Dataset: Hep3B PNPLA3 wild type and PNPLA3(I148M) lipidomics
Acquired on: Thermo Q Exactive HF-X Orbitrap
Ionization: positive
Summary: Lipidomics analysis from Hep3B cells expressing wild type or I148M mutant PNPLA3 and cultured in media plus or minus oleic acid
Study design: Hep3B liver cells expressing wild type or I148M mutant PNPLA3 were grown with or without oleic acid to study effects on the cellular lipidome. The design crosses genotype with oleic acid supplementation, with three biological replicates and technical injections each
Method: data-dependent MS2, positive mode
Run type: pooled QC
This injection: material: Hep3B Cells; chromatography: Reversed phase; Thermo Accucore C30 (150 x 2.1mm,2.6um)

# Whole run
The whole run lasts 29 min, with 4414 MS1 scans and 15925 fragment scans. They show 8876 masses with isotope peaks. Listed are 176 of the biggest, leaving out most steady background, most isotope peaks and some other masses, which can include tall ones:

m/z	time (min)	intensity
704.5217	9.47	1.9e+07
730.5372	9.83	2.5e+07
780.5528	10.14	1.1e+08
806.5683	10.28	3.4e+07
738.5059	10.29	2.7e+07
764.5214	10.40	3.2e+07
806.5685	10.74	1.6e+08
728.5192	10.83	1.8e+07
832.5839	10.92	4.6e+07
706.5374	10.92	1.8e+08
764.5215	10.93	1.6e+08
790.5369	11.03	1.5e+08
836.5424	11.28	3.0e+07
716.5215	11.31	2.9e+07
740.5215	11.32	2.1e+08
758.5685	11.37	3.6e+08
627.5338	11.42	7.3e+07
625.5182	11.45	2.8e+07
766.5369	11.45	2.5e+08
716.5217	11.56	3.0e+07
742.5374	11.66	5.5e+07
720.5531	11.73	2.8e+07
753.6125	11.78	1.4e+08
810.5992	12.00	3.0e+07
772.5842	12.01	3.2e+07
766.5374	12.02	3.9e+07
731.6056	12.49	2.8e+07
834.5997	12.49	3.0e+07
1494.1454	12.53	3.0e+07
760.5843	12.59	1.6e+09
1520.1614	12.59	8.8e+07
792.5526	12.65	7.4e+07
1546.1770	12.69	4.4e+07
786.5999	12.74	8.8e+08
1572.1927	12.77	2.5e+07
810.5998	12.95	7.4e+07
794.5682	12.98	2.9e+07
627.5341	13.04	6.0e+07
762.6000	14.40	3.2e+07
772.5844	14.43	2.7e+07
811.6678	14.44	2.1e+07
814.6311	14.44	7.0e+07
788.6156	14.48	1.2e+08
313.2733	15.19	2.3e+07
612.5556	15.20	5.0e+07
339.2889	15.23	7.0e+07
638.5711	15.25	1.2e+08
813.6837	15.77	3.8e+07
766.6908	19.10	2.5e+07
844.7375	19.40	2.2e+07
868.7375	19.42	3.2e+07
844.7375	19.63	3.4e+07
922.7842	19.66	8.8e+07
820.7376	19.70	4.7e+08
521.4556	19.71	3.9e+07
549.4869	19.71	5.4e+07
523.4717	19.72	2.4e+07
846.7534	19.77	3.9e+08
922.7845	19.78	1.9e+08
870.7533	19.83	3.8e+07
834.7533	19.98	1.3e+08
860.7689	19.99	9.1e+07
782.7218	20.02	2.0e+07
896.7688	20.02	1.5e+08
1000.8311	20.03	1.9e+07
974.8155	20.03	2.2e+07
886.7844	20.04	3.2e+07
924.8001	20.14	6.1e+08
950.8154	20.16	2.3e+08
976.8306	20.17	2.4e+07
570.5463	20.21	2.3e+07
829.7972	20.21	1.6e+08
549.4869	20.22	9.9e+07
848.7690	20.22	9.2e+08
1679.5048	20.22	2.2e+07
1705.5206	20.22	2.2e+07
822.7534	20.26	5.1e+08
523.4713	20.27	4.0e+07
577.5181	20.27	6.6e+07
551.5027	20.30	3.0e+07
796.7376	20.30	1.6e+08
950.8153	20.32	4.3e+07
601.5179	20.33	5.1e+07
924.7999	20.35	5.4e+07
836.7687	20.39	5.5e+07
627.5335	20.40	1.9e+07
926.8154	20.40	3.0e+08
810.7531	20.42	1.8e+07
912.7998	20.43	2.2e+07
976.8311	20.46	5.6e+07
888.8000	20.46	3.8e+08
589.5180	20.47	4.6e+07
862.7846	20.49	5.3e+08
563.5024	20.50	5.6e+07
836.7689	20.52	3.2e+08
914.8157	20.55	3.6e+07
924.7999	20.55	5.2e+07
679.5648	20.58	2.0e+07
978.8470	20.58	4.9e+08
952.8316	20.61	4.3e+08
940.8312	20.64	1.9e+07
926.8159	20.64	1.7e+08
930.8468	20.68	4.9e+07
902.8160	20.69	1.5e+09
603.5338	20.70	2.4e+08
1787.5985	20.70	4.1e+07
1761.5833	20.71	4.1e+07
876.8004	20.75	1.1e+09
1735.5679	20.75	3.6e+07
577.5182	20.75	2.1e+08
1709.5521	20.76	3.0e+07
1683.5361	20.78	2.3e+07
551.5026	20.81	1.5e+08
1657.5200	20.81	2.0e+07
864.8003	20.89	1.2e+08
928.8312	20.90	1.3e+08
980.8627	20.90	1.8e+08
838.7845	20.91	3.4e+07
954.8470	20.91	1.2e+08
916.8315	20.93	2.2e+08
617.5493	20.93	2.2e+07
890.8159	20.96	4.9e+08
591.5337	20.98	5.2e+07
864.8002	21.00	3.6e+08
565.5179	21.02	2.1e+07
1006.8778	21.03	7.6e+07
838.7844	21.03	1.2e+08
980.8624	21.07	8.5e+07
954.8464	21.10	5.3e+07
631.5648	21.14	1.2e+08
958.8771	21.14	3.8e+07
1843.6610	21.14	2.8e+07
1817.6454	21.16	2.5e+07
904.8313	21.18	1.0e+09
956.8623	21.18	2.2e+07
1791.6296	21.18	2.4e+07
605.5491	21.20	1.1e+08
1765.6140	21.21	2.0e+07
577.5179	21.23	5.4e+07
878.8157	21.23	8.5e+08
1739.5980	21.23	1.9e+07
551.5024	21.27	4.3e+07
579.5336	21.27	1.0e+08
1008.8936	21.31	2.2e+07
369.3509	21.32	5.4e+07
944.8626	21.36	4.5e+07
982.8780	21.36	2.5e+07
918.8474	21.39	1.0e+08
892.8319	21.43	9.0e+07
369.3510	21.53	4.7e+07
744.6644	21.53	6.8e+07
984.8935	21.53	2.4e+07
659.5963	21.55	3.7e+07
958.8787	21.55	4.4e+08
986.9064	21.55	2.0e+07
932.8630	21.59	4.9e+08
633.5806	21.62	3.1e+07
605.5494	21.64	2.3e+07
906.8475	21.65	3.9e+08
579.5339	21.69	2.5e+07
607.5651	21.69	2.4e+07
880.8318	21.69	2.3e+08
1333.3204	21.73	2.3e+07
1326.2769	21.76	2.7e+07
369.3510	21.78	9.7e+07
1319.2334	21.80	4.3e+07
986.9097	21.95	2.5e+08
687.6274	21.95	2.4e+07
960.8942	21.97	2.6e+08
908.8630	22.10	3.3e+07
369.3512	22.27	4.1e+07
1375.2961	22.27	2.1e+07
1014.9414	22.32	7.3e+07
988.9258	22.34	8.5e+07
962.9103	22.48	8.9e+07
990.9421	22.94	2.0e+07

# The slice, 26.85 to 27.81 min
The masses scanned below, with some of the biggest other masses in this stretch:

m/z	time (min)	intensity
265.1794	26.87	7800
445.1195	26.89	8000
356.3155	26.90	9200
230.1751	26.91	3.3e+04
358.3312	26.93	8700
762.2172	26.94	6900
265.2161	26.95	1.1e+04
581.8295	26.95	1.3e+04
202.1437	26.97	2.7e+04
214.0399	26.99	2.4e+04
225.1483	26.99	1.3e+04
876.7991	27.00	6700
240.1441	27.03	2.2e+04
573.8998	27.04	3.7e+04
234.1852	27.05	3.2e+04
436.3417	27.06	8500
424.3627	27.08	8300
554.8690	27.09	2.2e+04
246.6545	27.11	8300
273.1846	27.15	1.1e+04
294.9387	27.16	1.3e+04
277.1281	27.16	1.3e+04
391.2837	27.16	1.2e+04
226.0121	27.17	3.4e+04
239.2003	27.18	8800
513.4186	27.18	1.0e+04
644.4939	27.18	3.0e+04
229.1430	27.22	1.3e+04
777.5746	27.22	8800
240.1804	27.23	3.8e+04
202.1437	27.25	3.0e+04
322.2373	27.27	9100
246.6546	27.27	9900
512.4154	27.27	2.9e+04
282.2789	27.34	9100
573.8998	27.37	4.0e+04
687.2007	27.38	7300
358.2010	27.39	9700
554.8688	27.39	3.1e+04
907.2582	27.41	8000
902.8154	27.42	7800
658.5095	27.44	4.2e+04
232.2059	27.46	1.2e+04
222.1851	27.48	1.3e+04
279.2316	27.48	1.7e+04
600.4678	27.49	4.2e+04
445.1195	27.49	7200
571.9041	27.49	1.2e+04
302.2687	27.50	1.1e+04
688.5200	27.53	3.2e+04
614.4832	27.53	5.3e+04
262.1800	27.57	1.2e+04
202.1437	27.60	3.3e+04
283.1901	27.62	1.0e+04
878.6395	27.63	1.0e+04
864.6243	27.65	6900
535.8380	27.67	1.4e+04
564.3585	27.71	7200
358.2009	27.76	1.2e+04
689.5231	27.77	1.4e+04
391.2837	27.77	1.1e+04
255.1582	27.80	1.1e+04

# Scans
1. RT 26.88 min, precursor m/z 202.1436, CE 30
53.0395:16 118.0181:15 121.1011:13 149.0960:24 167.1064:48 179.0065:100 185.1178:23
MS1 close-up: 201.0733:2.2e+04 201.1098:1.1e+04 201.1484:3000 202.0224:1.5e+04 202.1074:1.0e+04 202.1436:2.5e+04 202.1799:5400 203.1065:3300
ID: C10H20NO3+; most likely C10H16O3 as [M+NH4]+. No structure assigned. Estimated probability 0.79. The spectrum may be mixed.
Peaks: 53.0395 C4H5+; 121.1011 C9H13+; 149.0960 C10H13O+ (2 H2O + NH3 lost); 167.1064 C10H15O2+ (H2O + NH3 lost); 185.1178 C10H17O3+ (NH3 lost)

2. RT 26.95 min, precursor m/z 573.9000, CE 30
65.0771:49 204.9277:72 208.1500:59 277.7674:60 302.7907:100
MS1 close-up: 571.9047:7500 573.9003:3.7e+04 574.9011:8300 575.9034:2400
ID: Reads as inorganic or metal-containing ion. Estimated probability 0.65.

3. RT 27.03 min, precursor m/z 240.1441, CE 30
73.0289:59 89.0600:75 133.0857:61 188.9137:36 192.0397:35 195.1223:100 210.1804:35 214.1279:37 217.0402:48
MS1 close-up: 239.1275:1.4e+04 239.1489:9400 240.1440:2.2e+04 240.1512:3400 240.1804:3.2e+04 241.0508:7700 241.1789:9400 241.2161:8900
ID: Tentative composition C9H22NO6+. This spectrum alone may not be enough to confirm it. Estimated probability 0.74. The spectrum may be mixed.
Peaks: 73.0289 C3H5O2+; 89.0600 C4H9O2+; 133.0857 C6H13O3+; 195.1223 C8H19O5+ (CH3NO lost)
Possible structures for C9H18O6 [M+NH4]+ (probability): 39% 2-[2-[2-(2-hydroxyethoxy)ethoxy]ethoxy]ethyl formate, O=COCCOCCOCCOCCO; 61% other

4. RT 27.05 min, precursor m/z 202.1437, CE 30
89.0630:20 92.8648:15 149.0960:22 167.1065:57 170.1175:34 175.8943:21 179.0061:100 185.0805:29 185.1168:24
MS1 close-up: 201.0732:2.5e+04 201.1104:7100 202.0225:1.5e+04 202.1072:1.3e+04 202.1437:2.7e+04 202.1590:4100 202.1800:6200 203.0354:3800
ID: Composition C10H20NO3+; not identified further. The spectrum may be mixed.

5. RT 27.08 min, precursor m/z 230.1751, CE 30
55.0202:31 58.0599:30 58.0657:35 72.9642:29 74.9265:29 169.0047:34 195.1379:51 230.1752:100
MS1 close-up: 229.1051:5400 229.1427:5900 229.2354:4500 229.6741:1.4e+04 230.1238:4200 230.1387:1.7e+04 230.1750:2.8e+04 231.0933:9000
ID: Tentative composition C12H24NO3+.

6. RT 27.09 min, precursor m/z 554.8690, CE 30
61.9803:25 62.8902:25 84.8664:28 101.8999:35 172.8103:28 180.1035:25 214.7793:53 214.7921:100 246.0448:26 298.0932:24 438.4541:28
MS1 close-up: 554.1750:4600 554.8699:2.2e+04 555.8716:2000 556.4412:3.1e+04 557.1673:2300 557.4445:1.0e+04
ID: Reads as inorganic or metal-containing ion. Estimated probability 0.65.

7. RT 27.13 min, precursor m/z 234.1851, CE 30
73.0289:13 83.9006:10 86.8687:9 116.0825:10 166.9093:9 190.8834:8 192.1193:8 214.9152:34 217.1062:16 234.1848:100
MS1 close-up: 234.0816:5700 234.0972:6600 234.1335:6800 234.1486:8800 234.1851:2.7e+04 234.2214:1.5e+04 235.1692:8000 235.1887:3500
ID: No annotation. The spectrum may be mixed.

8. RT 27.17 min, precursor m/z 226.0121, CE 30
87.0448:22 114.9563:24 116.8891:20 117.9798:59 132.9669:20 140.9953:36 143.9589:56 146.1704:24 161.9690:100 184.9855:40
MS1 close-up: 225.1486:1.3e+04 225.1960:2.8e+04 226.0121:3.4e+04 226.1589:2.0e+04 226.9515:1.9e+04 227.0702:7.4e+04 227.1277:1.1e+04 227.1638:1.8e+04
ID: Reads as inorganic or metal-containing ion. Estimated probability 0.80. The spectrum may be mixed.

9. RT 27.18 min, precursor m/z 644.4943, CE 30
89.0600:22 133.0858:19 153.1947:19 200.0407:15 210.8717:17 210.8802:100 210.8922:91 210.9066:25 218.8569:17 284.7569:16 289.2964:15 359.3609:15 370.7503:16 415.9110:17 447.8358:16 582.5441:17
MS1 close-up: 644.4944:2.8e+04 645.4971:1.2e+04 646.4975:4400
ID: No confident match or formula.

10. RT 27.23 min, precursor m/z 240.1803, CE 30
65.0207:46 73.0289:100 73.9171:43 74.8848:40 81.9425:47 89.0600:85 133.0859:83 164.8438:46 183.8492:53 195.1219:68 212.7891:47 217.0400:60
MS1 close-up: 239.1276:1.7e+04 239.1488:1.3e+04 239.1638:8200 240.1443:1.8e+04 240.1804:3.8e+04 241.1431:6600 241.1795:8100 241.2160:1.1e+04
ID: Tentative composition C10H26NO5+. This spectrum alone may not be enough to confirm it. Some main peaks are unassigned, so the spectrum may be mixed.

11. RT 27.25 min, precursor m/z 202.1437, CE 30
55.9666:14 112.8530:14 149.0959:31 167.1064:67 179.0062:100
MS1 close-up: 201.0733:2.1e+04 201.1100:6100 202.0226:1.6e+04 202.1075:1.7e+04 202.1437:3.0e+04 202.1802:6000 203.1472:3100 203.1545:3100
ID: Composition C10H20NO3+; not identified further. A better scan would help confirm this. The spectrum may be mixed.

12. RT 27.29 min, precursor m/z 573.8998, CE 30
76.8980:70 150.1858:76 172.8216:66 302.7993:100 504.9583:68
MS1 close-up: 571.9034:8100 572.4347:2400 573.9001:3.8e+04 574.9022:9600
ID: Reads as inorganic or metal-containing ion. Estimated probability 0.65.

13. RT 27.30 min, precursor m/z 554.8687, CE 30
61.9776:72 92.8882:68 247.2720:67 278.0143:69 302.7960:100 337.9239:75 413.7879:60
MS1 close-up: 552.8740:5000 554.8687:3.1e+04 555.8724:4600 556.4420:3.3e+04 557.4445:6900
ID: Reads as inorganic or metal-containing ion. Estimated probability 0.65.

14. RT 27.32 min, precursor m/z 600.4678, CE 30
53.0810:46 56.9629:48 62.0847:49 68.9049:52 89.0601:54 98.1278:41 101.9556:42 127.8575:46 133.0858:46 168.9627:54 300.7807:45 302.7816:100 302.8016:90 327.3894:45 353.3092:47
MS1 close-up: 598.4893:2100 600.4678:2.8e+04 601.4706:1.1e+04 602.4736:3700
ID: Tentative composition C30H66NO10+. Some main peaks are unassigned, so the spectrum may be mixed.

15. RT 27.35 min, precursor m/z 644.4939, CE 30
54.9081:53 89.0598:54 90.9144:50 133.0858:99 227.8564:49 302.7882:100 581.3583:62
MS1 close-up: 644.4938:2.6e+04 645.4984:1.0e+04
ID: Tentative composition C32H70NO11+. Some main peaks are unassigned, so the spectrum may be mixed.

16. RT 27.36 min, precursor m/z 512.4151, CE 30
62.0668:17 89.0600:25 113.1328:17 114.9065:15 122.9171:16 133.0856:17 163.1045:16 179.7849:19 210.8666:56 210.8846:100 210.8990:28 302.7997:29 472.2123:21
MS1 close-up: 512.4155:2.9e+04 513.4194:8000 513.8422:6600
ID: No confident match or formula.

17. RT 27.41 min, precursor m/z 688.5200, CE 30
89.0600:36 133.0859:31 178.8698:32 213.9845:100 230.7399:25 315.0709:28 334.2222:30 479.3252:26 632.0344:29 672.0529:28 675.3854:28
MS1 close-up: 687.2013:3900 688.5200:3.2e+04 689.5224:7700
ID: Unassigned.

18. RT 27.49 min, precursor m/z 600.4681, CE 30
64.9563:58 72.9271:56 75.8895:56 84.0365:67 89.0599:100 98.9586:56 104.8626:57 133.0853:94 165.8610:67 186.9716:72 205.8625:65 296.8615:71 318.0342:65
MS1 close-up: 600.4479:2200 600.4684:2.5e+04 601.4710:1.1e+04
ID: [M+NH4]+ of C30H62O10; a weak lead is Polidocanol, CCCCCCCCCCCCOCCOCCOCCOCCOCCOCCOCCOCCOCCO or something close to it. Some main peaks are unassigned, so the spectrum may be mixed.

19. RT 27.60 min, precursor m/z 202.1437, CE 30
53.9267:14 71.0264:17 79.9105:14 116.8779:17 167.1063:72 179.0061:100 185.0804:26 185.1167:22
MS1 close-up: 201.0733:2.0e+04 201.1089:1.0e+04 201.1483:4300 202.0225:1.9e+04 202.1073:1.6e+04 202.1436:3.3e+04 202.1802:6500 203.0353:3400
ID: Composition C10H20NO3+; not identified further. A better scan would help confirm this. Some main peaks are unassigned, so the spectrum may be mixed. The spectrum may be mixed.

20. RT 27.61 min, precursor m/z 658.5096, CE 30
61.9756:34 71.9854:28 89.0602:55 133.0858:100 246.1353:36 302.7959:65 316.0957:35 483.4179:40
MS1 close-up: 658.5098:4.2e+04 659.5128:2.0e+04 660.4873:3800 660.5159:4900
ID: Tentative composition C33H72NO11+.

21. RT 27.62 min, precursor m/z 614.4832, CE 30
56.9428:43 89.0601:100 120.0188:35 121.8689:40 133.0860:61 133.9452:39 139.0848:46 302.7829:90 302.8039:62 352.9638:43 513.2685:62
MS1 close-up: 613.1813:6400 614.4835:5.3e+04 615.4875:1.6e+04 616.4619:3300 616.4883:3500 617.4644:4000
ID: Tentative composition C31H68NO10+. Some main peaks are unassigned, so the spectrum may be mixed.

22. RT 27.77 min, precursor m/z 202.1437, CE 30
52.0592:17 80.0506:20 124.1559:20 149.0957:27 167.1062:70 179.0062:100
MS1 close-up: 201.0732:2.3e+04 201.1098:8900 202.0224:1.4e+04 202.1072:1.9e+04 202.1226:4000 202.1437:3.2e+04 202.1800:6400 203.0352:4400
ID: Composition C10H20NO3+; not identified further. A better scan would help confirm this. The spectrum may be mixed.

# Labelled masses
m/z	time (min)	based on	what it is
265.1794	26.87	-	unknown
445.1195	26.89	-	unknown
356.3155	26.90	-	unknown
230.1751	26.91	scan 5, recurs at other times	tentatively C12H24NO3+ (perhaps background, or a peak's tail)
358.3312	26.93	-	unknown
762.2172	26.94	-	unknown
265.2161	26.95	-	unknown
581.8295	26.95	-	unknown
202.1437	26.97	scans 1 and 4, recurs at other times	probably C10H16O3 [M+NH4]+ (the spectrum may be mixed) (perhaps background, or a peak's tail)
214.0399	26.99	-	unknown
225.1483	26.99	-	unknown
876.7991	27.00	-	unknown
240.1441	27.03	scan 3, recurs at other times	tentatively C9H22NO6+ (the spectrum may be mixed) (perhaps background, or a peak's tail)
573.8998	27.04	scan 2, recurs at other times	probably an inorganic or metal-containing ion (perhaps background, or a peak's tail)
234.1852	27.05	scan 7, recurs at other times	unknown (perhaps background, or a peak's tail)
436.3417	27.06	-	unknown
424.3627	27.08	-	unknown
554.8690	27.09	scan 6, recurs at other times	probably an inorganic or metal-containing ion (perhaps background, or a peak's tail)
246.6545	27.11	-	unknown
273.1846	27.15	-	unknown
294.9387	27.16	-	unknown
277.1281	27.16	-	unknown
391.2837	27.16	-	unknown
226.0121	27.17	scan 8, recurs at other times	probably an inorganic or metal-containing ion (perhaps background, or a peak's tail)
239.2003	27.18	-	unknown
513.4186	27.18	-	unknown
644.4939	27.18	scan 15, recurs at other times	tentatively C32H70NO11+ (the spectrum may be mixed) (perhaps background, or a peak's tail)
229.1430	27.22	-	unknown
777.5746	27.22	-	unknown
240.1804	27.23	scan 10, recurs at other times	tentatively C10H26NO5+ (the spectrum may be mixed) (perhaps background, or a peak's tail)
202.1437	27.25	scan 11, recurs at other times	probably C10H20NO3+ (the spectrum may be mixed) (perhaps background, or a peak's tail)
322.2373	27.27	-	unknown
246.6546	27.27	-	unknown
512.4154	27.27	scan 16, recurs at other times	unknown (perhaps background, or a peak's tail)
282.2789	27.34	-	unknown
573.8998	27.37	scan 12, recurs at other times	probably an inorganic or metal-containing ion (perhaps background, or a peak's tail)
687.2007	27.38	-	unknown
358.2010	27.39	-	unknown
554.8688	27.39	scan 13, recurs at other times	probably an inorganic or metal-containing ion (perhaps background, or a peak's tail)
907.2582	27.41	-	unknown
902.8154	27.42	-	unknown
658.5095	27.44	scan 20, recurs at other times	tentatively C33H72NO11+ (perhaps background, or a peak's tail)
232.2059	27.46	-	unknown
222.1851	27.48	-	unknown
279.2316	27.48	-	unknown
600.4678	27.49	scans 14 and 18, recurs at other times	tentatively Polidocanol or an isomer, C30H62O10 [M+NH4]+ (the spectrum may be mixed), usually a lab contaminant (perhaps background, or a peak's tail)
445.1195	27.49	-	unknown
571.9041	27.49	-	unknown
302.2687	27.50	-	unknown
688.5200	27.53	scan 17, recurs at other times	unknown (perhaps background, or a peak's tail)
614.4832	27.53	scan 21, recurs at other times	tentatively C31H68NO10+ (the spectrum may be mixed) (perhaps background, or a peak's tail)
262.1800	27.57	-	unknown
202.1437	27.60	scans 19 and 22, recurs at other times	probably C10H20NO3+ (the spectrum may be mixed) (perhaps background, or a peak's tail)
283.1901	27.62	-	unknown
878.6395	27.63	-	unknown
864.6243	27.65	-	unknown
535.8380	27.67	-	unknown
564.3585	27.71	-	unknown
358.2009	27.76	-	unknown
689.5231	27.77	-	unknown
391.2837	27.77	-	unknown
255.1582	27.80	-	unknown